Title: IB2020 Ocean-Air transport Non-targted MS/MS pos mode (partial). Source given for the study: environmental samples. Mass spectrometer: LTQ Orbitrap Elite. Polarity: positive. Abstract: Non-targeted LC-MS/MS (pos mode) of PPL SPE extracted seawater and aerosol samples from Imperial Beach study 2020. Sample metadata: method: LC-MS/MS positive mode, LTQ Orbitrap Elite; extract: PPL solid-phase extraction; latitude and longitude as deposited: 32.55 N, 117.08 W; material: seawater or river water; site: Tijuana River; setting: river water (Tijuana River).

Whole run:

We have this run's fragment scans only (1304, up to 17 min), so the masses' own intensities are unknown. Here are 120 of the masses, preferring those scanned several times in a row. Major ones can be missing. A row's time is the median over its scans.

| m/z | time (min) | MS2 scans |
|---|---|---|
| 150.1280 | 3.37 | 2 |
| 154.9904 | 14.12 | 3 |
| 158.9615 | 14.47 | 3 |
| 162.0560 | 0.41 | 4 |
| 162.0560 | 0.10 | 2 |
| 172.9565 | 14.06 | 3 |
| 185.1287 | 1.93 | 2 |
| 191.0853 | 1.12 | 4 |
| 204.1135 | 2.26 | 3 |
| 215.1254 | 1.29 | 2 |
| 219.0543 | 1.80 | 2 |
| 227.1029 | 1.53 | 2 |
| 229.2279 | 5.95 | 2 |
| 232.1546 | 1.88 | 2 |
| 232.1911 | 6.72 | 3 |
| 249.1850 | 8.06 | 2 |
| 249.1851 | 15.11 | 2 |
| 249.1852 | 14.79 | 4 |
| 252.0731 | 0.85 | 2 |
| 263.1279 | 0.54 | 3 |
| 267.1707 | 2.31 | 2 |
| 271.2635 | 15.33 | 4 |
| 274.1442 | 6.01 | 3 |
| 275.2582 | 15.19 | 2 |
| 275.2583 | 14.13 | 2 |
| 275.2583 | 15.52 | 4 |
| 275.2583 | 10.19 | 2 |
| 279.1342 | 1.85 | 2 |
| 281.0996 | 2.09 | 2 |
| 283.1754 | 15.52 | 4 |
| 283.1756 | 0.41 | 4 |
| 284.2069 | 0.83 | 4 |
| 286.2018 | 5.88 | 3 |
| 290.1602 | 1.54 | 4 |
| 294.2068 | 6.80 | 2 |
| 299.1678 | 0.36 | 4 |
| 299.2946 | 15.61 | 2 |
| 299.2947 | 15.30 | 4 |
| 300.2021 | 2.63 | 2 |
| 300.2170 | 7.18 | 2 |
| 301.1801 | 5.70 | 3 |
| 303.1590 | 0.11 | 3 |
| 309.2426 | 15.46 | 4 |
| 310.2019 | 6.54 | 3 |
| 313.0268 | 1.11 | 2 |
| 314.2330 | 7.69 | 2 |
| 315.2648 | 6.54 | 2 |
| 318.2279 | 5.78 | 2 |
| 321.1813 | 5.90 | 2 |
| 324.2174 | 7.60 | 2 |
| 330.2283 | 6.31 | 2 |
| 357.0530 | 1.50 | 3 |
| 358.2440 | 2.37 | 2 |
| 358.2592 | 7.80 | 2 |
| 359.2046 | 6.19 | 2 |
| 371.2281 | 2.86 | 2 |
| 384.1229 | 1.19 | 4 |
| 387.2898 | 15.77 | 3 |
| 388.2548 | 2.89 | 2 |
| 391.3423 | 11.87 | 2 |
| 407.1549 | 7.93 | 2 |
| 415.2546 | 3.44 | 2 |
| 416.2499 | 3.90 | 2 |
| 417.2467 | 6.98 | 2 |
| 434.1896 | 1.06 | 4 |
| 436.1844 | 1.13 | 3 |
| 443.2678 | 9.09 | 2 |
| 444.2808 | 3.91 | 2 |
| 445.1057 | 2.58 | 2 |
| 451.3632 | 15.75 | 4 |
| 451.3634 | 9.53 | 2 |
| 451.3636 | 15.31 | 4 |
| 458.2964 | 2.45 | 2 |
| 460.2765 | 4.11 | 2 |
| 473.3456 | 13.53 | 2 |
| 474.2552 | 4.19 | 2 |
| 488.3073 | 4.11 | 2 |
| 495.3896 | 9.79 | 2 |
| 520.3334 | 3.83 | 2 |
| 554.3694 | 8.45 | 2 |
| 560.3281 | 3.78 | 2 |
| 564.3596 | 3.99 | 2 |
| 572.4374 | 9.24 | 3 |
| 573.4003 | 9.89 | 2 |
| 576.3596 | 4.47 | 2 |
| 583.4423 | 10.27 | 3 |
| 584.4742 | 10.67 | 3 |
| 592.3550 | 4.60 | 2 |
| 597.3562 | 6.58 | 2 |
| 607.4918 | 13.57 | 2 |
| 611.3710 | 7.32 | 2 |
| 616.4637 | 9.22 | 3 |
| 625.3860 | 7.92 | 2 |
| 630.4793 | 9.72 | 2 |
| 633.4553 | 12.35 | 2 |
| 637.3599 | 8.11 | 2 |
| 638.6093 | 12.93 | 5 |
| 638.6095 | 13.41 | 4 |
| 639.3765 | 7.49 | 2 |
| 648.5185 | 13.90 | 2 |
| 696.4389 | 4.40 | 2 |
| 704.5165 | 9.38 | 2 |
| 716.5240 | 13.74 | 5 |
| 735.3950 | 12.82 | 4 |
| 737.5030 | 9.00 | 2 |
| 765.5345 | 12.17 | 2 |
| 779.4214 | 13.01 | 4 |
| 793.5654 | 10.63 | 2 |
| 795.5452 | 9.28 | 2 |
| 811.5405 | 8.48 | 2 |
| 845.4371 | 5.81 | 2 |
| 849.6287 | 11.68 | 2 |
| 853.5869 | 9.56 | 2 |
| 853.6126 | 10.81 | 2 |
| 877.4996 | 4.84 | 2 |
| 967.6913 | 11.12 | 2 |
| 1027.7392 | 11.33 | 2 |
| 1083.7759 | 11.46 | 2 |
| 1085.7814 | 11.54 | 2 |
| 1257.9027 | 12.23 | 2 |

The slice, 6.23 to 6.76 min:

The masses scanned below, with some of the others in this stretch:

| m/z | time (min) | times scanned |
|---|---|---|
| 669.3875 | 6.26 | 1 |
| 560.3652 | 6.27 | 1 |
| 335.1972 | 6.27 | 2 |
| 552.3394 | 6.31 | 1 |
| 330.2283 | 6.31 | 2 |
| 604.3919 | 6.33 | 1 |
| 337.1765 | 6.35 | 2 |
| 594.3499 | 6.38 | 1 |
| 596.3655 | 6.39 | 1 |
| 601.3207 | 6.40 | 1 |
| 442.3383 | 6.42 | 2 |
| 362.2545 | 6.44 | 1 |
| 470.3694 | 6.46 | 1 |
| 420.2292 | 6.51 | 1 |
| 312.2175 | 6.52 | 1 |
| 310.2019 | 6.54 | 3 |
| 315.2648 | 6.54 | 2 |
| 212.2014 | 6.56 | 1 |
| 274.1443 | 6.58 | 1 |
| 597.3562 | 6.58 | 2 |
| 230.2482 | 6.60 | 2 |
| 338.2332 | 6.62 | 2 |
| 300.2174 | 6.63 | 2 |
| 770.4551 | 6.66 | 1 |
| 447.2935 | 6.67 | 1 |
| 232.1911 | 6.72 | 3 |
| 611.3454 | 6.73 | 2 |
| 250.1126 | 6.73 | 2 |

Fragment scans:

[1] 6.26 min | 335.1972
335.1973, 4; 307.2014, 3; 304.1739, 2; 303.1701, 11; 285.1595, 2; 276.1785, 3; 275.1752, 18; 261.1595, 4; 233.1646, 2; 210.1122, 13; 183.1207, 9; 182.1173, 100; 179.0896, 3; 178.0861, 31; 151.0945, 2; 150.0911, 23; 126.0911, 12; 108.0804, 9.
C18H27N2O4+; most likely C18H26N2O4 as [M+H]+. No structure assigned. (p = 0.85).
Peak assignments: 335.1973 precursor | 303.1701 C17H23N2O3+ | 275.1752 C16H23N2O2+ | 210.1122 C11H16NO3+ | 182.1173 C10H16NO2+ | 178.0861 C10H12NO2+ | 150.0911 C9H12NO+ | 126.0911 C7H12NO+ | 108.0804 C7H10N+

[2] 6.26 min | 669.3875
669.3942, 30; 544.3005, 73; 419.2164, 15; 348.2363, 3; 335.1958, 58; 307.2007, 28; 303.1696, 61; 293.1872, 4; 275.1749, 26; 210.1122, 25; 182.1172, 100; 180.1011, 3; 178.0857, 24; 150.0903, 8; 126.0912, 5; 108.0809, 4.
Elutes with scan 1, and the two masses fit one molecule, C18H26N2O4, as [M+H]+ there and [2M+H]+ here. So this ion is probably C36H53N4O8+.
Peak assignments: 544.3005 C29H42N3O7+ | 419.2164 C22H31N2O6+ | 335.1958 C18H27N2O4+ | 307.2007 C17H27N2O3+ | 303.1696 C17H23N2O3+ | 275.1749 C16H23N2O2+ | 210.1122 C11H16NO3+ | 182.1172 C10H16NO2+ | 178.0857 C10H12NO2+ | 150.0903 C9H12NO+ | 126.0912 C7H12NO+

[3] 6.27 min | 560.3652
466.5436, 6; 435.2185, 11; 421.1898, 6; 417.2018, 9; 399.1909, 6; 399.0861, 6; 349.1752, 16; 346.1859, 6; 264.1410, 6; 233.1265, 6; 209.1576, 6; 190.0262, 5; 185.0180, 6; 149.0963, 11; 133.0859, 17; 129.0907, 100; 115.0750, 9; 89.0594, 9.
Ion formula probably C25H54NO12+. (p = 0.57).
Peak assignments: 149.0963 C10H13O+ | 133.0859 C6H13O3+ | 129.0907 C7H13O2+ | 115.0750 C6H11O2+ | 89.0594 C4H9O2+

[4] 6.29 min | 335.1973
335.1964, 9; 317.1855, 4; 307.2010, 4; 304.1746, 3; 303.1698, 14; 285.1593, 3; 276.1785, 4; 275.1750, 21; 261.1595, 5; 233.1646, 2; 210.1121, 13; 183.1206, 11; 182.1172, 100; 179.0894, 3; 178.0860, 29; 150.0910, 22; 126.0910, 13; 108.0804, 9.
Ion formula C18H27N2O4+; adduct and structure open. (p = 0.97).
Peak assignments: 335.1964 precursor | 307.2010 C17H27N2O3+ | 303.1698 C17H23N2O3+ | 275.1750 C16H23N2O2+ | 261.1595 C15H21N2O2+ | 210.1121 C11H16NO3+ | 182.1172 C10H16NO2+ | 178.0860 C10H12NO2+ | 150.0910 C9H12NO+ | 126.0910 C7H12NO+ | 108.0804 C7H10N+

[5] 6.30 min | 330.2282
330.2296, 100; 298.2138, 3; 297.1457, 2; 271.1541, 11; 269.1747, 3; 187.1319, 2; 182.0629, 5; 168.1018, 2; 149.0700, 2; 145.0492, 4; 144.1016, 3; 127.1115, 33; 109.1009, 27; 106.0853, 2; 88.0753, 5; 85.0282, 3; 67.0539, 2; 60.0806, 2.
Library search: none. No confident formula. Mass differences fit C3H9N to 271.1541. Small ions: 149.0700 C8H9N2O+, 145.0492 C6H9O4+, 144.1016 C7H14NO2+, 127.1115 C8H15O+, 109.1009 C8H13+, 88.0753 C4H10NO+, 85.0282 C4H5O2+, 67.0539 C5H7+, 60.0806 C3H10N+.

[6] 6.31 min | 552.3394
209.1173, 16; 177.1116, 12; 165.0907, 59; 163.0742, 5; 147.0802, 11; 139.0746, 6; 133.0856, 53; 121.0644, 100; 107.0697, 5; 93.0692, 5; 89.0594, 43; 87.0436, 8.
[M+NH4]+ of C26H46O11, probably OCCOCCOCCOCCOCCOCCOCCOCCOCCOCCOc1ccccc1. (p = 0.74). Likely class: Phenol ethers.
Peak assignments: 209.1173 C12H17O3+ (piece *CCOCCOCCOc1ccccc1) | 177.1116 C8H17O4+ (piece *CCOCCOCCOCCO) | 165.0907 C10H13O2+ (piece *CCOCCOc1ccccc1) | 163.0742 C10H11O2+ | 147.0802 C10H11O+ | 139.0746 C8H11O2+ (piece *OCCOc1ccccc1) | 133.0856 C6H13O3+ (piece *CCOCCOCCO) | 121.0644 C8H9O+ (piece *CCOc1ccccc1) | 107.0697 C4H11O3+ (piece *OCCOCCO) | 93.0692 C7H9+ | 89.0594 C4H9O2+ (piece *CCOCCO) | 87.0436 C4H7O2+
Ranked candidates for C26H46O11 [M+NH4]+: OCCOCCOCCOCCOCCOCCOCCOCCOCCOCCOc1ccccc1: 0.74 | not listed: 0.26

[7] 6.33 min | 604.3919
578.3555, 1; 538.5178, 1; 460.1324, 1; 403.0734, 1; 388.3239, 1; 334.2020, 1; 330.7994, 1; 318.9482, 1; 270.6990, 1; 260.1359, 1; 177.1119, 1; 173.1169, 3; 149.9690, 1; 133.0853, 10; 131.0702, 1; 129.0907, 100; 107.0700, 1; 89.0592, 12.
C27H58NO13+; most likely C27H54O13 as [M+NH4]+. No structure assigned. (p = 0.98).
Peak assignments: 133.0853 C6H13O3+ | 129.0907 C7H13O2+ | 89.0592 C4H9O2+
Ranked candidates for C27H54O13 [M+NH4]+: CCC(C)C(=O)OCCOCCOCCOCCOCCOCCOCCOCCOCCOCCOCCO: 0.23 | CC(C)CC(=O)OCCOCCOCCOCCOCCOCCOCCOCCOCCOCCOCCO (in silico): 0.06 | CCCCC(=O)OCCOCCOCCOCCOCCOCCOCCOCCOCCOCCOCCO (in silico): 0.05 | not listed: 0.66

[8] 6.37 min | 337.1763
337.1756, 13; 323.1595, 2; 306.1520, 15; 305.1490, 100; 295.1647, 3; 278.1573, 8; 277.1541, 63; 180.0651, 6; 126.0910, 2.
Ion formula probably C17H25N2O5+. (p = 0.77).
Peak assignments: 337.1756 precursor | 305.1490 C16H21N2O4+ | 277.1541 C15H21N2O3+ | 180.0651 C9H10NO3+

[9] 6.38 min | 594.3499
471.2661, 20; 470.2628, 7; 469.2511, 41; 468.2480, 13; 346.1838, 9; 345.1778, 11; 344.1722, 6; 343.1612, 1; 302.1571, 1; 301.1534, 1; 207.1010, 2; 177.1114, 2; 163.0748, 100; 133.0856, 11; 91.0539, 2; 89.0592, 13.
Ion formula C28H52NO12+; adduct and structure open. (p = 0.94). Likely class: Benzene and substituted derivatives.
Peak assignments: 346.1838 C16H28NO7+ | 345.1778 C16H27NO7+• | 163.0748 C10H11O2+ | 133.0856 C6H13O3+ | 89.0592 C4H9O2+

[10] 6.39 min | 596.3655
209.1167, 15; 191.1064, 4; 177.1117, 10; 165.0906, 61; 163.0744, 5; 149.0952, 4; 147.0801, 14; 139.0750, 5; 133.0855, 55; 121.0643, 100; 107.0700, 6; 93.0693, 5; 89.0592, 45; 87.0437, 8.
[M+NH4]+ of C28H50O12, probably OCCOCCOCCOCCOCCOCCOCCOCCOCCOCCOCCOc1ccccc1. (p = 0.76). Likely class: Phenol ethers.
Peak assignments: 209.1167 C12H17O3+ (piece *CCOCCOCCOc1ccccc1) | 177.1117 C8H17O4+ (piece *CCOCCOCCOCCO) | 165.0906 C10H13O2+ (piece *CCOCCOc1ccccc1) | 163.0744 C10H11O2+ | 147.0801 C10H11O+ | 139.0750 C8H11O2+ (piece *OCCOc1ccccc1) | 133.0855 C6H13O3+ (piece *CCOCCOCCO) | 121.0643 C8H9O+ (piece *CCOc1ccccc1) | 107.0700 C4H11O3+ (piece *OCCOCCO) | 93.0693 C7H9+ | 89.0592 C4H9O2+ (piece *CCOCCO) | 87.0437 C4H7O2+
Ranked candidates for C28H50O12 [M+NH4]+: OCCOCCOCCOCCOCCOCCOCCOCCOCCOCCOCCOc1ccccc1: 0.76 | not listed: 0.24

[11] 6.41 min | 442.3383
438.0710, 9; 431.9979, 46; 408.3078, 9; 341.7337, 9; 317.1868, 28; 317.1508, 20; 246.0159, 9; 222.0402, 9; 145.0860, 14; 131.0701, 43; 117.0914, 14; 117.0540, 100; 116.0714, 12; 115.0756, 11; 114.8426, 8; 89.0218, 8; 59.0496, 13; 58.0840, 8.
[M+NH4]+ of C21H44O8; best candidate, uncertain: PPG (7), CC(O)COC(C)COC(C)COC(C)COC(C)COC(C)COC(C)CO. This scan alone may not settle the call. (p = 0.60).
Peak assignments: 145.0860 C7H13O3+ | 131.0701 C6H11O3+ | 117.0914 C6H13O2+ | 117.0540 C5H9O3+ | 115.0756 C6H11O2+ | 59.0496 C3H7O+
Ranked candidates for C21H44O8 [M+NH4]+: PPG (7), CC(O)COC(C)COC(C)COC(C)COC(C)COC(C)COC(C)CO: 0.60 | not listed: 0.40

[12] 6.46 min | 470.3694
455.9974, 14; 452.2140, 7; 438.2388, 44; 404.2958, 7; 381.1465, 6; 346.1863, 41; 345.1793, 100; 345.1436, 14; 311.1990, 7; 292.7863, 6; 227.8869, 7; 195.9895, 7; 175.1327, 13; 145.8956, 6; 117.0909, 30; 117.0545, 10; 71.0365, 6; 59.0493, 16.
Ion formula C23H52NO8+; adduct and structure open. This scan alone may not settle the call.

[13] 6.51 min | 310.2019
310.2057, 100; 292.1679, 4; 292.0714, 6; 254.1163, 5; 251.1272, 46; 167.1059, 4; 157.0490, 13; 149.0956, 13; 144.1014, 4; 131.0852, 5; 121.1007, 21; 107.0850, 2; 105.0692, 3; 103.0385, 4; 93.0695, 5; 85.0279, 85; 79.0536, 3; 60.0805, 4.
[M+H]+ of CAR 10:3, C17H27NO4 (rule-based lipid annotation).
Peak assignments: 251.1272 C14H19O4+ | 167.1059 C10H15O2+ | 157.0490 C7H9O4+ | 149.0956 C10H13O+ | 144.1014 C7H14NO2+ | 131.0852 C10H11+ | 121.1007 C9H13+ | 103.0385 C4H7O3+ | 93.0695 C7H9+ | 85.0279 C4H5O2+ | 60.0805 C3H10N+

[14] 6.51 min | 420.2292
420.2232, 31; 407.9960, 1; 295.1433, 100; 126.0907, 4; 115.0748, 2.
Ion formula probably C25H30N3O3+. (p = 0.81).
Peak assignments: 420.2232 precursor | 295.1433 C18H19N2O2+ | 126.0907 C7H12NO+

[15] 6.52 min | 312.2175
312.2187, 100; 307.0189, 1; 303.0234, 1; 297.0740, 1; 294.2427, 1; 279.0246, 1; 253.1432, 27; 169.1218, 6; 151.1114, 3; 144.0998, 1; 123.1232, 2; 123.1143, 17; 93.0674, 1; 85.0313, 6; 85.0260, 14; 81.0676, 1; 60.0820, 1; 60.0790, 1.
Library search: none. No confident formula. Mass differences fit C3H9N to 253.1432. Small ions: 169.1218 C10H17O2+, 151.1114 C10H15O+.

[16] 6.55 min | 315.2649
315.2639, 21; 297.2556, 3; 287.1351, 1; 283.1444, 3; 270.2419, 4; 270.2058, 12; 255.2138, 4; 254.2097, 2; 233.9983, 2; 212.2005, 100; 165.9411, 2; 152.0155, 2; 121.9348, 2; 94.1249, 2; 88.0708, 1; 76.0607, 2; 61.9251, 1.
Ion formula probably C17H35N2O3+. (p = 0.77).
Peak assignments: 315.2639 precursor | 270.2419 C16H32NO2+ | 270.2058 C15H28NO3+ | 212.2005 C13H26NO+

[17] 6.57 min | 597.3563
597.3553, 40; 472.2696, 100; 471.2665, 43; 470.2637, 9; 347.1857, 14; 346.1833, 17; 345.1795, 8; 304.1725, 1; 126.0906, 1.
C33H47N4O6+; most likely C33H46N4O6 as [M+H]+. No structure assigned. The selected precursor is its M+2 isotope peak. (p = 0.74)

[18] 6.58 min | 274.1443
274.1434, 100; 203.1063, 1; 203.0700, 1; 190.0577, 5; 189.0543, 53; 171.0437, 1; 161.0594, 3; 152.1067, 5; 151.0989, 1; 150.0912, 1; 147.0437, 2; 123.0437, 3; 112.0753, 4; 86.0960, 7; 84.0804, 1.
[M+H]+ of C16H19NO3; best candidate, uncertain: O=C(C=CC=Cc1ccc(O)c(O)c1)N1CCCCC1. (p = 0.66).
Peak assignments: 274.1434 precursor | 189.0543 C11H9O3+ | 161.0594 C10H9O2+ | 152.1067 C9H14NO+ | 123.0437 C7H7O2+ | 112.0753 C6H10NO+ | 86.0960 C5H12N+
Ranked candidates for C16H19NO3 [M+H]+: O=C(C=CC=Cc1ccc(O)c(O)c1)N1CCCCC1: 0.66 | not listed: 0.34

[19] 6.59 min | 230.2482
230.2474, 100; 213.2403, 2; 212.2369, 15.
C14H32NO+; most likely C14H31NO as [M+H]+. No structure assigned. (p = 0.97).
Peak assignments: 230.2474 precursor | 212.2369 C14H30N+

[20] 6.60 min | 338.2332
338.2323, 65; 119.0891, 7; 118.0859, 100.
C19H32NO4+; most likely C19H31NO4 as [M+H]+. No structure assigned. (p = 0.92). Likely class: Prenol lipids.
Peak assignments: 338.2323 precursor | 118.0859 C5H12NO2+
Ranked candidates for C19H31NO4 [M+H]+: C=C1CCCC2(C)CC3OC(=O)C(CNC(C)(CO)CO)C3CC12: 0.14 | C=C1CCCC2(C)CC3OC(=O)C(CN(CCO)CCO)C3CC12 (in silico): 0.13 | not listed: 0.73

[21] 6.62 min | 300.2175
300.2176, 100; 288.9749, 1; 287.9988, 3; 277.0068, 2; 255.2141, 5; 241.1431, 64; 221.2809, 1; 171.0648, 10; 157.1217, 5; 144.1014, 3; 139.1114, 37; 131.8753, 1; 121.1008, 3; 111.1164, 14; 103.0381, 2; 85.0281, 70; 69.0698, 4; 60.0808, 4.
Lipid: CAR 9:1 (C16H29NO4, [M+H]+).
Peak assignments: 300.2176 precursor | 241.1431 C13H21O4+ | 171.0648 C8H11O4+ | 157.1217 C9H17O2+ | 144.1014 C7H14NO2+ | 139.1114 C9H15O+ | 111.1164 C8H15+ | 85.0281 C4H5O2+ | 69.0698 C5H9+ | 60.0808 C3H10N+

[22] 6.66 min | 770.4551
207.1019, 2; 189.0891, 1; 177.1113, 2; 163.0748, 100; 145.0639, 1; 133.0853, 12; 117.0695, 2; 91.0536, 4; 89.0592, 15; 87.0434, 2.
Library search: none. No confident formula. Small ions: 133.0853 C6H13O3+, 89.0592 C4H9O2+.

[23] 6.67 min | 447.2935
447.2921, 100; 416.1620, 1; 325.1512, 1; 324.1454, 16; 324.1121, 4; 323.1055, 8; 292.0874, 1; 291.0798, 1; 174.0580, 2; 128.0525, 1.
Ion formula C21H44NaO8+; adduct and structure open. Another ion of the same compound would help confirm this.

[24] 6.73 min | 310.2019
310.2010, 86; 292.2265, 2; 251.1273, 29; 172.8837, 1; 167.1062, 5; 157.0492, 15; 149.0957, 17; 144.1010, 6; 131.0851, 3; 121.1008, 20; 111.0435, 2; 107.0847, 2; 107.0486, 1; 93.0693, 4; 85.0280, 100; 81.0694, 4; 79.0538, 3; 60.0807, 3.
acylcarnitine; CAR 10:3; C17H27NO4; [M+H]+.
Peak assignments: 310.2010 precursor | 251.1273 C14H19O4+ | 167.1062 C10H15O2+ | 157.0492 C7H9O4+ | 149.0957 C10H13O+ | 144.1010 C7H14NO2+ | 121.1008 C9H13+ | 93.0693 C7H9+ | 85.0280 C4H5O2+ | 81.0694 C6H9+

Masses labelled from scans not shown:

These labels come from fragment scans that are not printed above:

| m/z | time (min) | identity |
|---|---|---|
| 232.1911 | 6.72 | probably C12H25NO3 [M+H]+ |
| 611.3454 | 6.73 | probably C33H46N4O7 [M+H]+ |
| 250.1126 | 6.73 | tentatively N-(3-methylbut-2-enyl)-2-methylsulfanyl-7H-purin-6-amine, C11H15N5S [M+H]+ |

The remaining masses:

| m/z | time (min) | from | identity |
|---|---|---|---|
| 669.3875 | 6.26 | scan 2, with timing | probably [2M+H]+ of the molecule that gives 335.1972 (C18H26N2O4) |
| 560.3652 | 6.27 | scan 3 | tentatively C25H54NO12+, in a PEG-type series, so probably a contaminant |
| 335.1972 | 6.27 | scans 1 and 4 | probably C18H26N2O4 [M+H]+ |
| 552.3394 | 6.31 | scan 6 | likely OCCOCCOCCOCCOCCOCCOCCOCCOCCOCCOc1ccccc1, C26H46O11 [M+NH4]+, usually a lab contaminant |
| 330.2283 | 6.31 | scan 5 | unknown |
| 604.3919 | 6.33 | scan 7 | probably C27H54O13 [M+NH4]+, in a PEG-type series, so probably a contaminant |
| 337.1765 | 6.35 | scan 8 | tentatively C17H25N2O5+ |
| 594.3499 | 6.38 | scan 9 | C28H52NO12+ |
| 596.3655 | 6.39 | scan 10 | likely OCCOCCOCCOCCOCCOCCOCCOCCOCCOCCOCCOc1ccccc1, C28H50O12 [M+NH4]+, usually a lab contaminant |
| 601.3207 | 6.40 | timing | probably [M+Na]+ of the molecule that gives 596.3655 (likely OCCOCCOCCOCCOCCOCCOCCOCCOCCOCCOCCOc1ccccc1), usually a lab contaminant |
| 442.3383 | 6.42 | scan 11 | tentatively PPG (7), C21H44O8 [M+NH4]+, usually a lab contaminant |
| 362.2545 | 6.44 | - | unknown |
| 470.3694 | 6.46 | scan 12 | probably C23H52NO8+ |
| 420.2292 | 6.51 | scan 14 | tentatively C25H30N3O3+ |
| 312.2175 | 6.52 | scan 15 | unknown |
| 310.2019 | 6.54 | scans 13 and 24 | CAR 10:3, C17H27NO4 [M+H]+ |
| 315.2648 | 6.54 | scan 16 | tentatively C17H35N2O3+ |
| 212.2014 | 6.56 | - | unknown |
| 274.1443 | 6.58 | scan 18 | tentatively O=C(C=CC=Cc1ccc(O)c(O)c1)N1CCCCC1, C16H19NO3 [M+H]+ |
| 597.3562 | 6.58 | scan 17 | perhaps an isotope peak of C33H47N4O6+ |
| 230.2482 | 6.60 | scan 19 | probably C14H31NO [M+H]+ |
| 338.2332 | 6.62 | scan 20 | probably C19H31NO4 [M+H]+ |
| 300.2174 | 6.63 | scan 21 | CAR 9:1, C16H29NO4 [M+H]+ |
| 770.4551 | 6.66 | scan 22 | unknown |
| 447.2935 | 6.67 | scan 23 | probably C21H44NaO8+ |

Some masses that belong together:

- At 6.27 min, 2 masses probably come from one molecule, C18H26N2O4: 335.1972 [M+H]+ and 669.3875 [2M+H]+.
- At 6.39 min, 2 masses probably come from one molecule, likely OCCOCCOCCOCCOCCOCCOCCOCCOCCOCCOCCOc1ccccc1 (C28H50O12), usually a lab contaminant: 596.3655 [M+NH4]+ and 601.3207 [M+Na]+.